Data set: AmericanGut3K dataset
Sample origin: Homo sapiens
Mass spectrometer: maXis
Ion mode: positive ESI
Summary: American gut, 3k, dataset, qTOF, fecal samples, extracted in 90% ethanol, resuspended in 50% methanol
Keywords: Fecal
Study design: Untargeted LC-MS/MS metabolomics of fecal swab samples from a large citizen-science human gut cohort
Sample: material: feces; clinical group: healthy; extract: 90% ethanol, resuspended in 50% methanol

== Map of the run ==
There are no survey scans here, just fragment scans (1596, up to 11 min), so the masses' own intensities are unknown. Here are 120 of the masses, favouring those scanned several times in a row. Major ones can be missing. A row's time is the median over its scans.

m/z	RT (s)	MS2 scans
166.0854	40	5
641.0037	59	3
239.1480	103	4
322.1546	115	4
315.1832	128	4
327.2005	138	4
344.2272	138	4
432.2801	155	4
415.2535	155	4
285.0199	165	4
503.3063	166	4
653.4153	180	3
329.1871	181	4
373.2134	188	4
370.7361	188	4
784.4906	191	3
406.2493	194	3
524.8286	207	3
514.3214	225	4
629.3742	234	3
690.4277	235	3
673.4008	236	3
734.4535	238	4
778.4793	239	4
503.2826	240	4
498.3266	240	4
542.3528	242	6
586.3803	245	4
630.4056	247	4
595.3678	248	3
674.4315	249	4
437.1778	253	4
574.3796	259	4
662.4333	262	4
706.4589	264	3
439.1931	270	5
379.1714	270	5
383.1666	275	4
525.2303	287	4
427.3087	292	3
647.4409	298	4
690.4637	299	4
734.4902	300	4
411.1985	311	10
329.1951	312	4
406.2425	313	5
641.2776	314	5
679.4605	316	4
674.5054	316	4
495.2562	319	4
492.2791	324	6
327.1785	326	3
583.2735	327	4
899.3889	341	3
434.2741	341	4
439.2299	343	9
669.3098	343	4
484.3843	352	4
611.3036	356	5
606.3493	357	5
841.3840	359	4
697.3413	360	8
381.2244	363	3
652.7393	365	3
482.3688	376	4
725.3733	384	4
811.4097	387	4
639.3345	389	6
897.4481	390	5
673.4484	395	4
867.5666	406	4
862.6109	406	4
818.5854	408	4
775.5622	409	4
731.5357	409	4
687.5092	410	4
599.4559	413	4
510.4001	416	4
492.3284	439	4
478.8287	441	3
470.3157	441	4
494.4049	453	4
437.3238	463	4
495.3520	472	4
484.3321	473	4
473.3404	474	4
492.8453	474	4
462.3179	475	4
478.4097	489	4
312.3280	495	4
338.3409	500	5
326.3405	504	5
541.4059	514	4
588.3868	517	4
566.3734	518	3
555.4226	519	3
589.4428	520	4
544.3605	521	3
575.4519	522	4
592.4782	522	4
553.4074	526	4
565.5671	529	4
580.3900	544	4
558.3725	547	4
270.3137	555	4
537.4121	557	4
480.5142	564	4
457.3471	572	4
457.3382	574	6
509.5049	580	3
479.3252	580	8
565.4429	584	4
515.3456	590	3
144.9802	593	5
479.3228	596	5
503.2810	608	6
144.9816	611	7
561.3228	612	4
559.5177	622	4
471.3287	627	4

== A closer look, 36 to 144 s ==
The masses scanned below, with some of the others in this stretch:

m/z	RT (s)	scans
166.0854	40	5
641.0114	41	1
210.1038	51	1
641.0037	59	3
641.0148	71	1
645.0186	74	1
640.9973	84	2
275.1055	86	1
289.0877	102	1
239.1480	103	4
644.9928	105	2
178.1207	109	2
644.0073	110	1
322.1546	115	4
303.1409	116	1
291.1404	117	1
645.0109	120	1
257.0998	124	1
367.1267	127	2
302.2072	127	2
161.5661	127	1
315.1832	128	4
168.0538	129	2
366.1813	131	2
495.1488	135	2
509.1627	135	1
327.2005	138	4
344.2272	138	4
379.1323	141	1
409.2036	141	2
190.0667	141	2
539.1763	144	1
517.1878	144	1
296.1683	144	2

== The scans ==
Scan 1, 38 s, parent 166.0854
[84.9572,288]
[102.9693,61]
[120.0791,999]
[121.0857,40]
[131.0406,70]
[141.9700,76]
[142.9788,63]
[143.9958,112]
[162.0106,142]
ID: Best ion formula, uncertain: C9H12NO2+. A better scan would help confirm this.

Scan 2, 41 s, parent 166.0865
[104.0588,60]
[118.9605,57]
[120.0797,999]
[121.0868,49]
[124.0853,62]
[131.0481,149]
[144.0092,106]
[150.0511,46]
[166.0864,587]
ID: [M+H]+ of C9H11NO2, probably Phenylalanine, NC(Cc1ccccc1)C(=O)O. A better scan would help confirm this.
Possible structures for C9H11NO2 [M+H]+ (probability): Phenylalanine, NC(Cc1ccccc1)C(=O)O, p=76%; other, p=24%
Fragment ions: 166.0864: precursor; 131.0481: C9H7O+ (H2O + NH3 lost); 120.0797: C8H10N+ phenylalanine immonium

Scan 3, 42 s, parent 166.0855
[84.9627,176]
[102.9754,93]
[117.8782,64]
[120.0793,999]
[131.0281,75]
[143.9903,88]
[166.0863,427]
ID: Best ion formula, uncertain: C9H12NO2+. A better scan would help confirm this.

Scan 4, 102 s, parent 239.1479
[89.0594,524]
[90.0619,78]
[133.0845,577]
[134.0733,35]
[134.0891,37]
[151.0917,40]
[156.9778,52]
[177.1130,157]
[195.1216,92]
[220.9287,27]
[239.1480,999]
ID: Composition C10H23O6+; not identified further. A better scan would help confirm this.

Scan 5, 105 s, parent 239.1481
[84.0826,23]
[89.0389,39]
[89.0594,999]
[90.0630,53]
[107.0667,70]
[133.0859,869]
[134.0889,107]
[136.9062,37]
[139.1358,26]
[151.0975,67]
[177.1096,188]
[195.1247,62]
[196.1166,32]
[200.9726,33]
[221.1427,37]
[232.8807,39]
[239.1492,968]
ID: [M+H]+ of C10H22O6, probably pentaethylene glycol, OCCOCCOCCOCCOCCO. Class: Organooxygen compounds. A better scan would help confirm this.
Possible structures for C10H22O6 [M+H]+ (probability): pentaethylene glycol, OCCOCCOCCOCCOCCO, p=86%; other, p=14%
Fragment ions: 239.1492: precursor; 133.0859: C6H13O3+ (piece *CCOCCOCCO); 89.0594: C4H9O2+ (piece *CCOCCO)

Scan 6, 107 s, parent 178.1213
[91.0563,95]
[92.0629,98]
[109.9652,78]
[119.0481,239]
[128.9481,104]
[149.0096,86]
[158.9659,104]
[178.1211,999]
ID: Composition C11H16NO+; not identified further. A better scan would help confirm this.

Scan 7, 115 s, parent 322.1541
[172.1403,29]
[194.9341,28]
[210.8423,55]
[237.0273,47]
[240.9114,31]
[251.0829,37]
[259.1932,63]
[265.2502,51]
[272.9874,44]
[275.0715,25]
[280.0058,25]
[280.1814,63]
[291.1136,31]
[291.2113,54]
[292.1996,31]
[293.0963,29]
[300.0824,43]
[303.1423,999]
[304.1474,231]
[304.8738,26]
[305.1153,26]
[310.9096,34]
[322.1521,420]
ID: Best ion formula, uncertain: C19H20N3O2+. A better scan would help confirm this.

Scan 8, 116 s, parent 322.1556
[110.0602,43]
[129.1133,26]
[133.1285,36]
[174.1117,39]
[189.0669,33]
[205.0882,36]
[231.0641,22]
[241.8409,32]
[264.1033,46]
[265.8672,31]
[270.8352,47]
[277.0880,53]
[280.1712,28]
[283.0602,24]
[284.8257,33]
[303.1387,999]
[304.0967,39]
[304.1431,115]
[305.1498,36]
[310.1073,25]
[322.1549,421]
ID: Best ion formula, uncertain: C19H20N3O2+. A better scan would help confirm this.

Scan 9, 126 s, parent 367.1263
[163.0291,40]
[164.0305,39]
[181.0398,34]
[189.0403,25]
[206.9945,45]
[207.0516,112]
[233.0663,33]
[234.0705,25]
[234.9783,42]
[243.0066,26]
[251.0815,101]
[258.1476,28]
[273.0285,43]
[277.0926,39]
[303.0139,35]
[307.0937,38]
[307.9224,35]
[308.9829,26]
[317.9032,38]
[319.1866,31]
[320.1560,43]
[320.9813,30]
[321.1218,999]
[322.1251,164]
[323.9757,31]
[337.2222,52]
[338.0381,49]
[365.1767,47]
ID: Best ion formula, uncertain: C20H19N2O5+. A better scan would help confirm this.
Fragment ions: 321.1218: C19H17N2O3+ (CH2O2 lost); 251.0815: C15H11N2O2+ (C5H8O3 lost); 207.0516: C10H9NO4+•

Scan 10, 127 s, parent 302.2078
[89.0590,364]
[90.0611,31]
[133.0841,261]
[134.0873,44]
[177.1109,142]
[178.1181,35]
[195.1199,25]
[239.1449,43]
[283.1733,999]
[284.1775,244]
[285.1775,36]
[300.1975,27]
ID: Likely magnesium adduct ion: MgC16H31O2Na+.

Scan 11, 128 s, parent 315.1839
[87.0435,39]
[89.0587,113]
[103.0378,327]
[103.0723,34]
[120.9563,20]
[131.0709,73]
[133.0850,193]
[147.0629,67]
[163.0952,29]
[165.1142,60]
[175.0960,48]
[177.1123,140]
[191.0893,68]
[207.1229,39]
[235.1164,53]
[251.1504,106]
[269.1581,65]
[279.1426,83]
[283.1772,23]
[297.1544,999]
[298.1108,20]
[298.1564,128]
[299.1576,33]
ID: Likely magnesium adduct ion: MgC15H31O3S+.

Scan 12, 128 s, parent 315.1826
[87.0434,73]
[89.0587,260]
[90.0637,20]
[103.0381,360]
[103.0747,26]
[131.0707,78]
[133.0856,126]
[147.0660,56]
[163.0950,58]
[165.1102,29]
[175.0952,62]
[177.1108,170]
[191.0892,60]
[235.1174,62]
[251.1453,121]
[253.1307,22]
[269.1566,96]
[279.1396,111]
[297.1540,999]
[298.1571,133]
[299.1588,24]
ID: Likely magnesium adduct ion: MgC15H31O3S+.

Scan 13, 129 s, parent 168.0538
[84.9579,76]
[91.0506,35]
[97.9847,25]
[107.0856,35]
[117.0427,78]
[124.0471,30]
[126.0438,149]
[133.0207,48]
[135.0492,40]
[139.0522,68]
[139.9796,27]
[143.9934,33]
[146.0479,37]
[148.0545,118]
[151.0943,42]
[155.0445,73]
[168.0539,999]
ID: Mass differences fit C2H2O to 126.0438. Fragments with one fitting formula: 155.0445 C6H7N2O3+.

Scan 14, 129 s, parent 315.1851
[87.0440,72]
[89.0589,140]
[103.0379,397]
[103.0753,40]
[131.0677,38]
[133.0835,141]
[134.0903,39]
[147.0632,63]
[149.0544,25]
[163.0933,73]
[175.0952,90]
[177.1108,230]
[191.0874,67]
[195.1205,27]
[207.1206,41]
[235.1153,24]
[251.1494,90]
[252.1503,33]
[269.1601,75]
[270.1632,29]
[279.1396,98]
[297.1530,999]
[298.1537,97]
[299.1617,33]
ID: Likely magnesium adduct ion: MgC15H31O3S+.

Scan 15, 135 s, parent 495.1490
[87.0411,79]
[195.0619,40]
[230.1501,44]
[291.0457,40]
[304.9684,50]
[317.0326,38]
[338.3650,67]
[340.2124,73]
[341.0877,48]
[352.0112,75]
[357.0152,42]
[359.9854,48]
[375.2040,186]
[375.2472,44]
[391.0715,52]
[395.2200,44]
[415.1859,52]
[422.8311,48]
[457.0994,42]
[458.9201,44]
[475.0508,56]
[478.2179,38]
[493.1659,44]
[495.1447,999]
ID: Best ion formula, uncertain: C19H28KN4O9+. This ion alone may not settle the call.

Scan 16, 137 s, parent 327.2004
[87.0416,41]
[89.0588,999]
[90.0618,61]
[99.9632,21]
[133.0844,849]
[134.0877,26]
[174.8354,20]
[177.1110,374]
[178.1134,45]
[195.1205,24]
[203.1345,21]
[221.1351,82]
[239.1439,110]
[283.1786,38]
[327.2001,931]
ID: [M+H]+ of C14H30O8, probably heptaethylene glycol, OCCOCCOCCOCCOCCOCCOCCO. A better scan would help confirm this.
Possible structures for C14H30O8 [M+H]+ (probability): heptaethylene glycol, OCCOCCOCCOCCOCCOCCOCCO, p=73%; other, p=27%
Fragment ions: 327.2001: precursor; 89.0588: C4H9O2+ (piece *CCOCCO)

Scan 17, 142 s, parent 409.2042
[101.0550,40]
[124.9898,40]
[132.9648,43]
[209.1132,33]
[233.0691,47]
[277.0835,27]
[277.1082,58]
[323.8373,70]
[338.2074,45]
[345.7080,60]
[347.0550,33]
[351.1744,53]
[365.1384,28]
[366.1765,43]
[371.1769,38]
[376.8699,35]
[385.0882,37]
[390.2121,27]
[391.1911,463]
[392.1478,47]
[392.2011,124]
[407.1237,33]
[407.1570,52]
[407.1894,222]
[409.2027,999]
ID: Formula candidates: C23H26FN4O2+ 0.61; C25H30ClN2O+ 0.30. The first would be C23H25FN4O2 as [M+H]+. If C23H26FN4O2+: assigned product ions: 391.1911 C23H24FN4O+, 365.1384 C20H18FN4O2+, 233.0691 C15H9N2O+.

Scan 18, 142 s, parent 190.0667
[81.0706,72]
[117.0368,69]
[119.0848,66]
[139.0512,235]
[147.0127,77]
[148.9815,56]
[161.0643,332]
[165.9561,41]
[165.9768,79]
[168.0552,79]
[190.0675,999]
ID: No annotation.

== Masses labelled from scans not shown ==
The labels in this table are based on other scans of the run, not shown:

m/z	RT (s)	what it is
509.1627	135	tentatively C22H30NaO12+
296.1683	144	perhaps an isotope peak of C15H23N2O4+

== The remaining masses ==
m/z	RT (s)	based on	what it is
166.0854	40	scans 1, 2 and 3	likely Phenylalanine, C9H11NO2 [M+H]+
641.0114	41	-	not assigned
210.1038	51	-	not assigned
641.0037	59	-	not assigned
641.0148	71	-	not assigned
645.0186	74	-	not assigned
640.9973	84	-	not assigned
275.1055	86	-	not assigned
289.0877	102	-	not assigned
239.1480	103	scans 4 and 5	likely pentaethylene glycol, C10H22O6 [M+H]+, usually a lab contaminant
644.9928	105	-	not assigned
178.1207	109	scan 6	probably C11H16NO+
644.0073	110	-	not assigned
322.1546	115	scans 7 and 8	tentatively C19H20N3O2+
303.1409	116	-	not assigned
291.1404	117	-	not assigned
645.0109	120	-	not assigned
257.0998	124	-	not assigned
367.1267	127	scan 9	tentatively C20H19N2O5+
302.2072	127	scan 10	probably a magnesium adduct ion
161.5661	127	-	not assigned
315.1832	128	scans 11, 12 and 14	probably a magnesium adduct ion
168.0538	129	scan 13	not assigned
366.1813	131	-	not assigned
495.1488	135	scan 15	tentatively C19H28KN4O9+
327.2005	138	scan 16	likely heptaethylene glycol, C14H30O8 [M+H]+, usually a lab contaminant
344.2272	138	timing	probably [M+NH4]+ of the molecule that gives 327.2005 (likely heptaethylene glycol), usually a lab contaminant
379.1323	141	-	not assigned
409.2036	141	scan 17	not assigned
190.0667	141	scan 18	not assigned
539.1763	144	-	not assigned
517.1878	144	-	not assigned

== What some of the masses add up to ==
- At 138 s, 2 masses probably come from one molecule, likely heptaethylene glycol (C14H30O8), usually a lab contaminant: 327.2005 [M+H]+ and 344.2272 [M+NH4]+.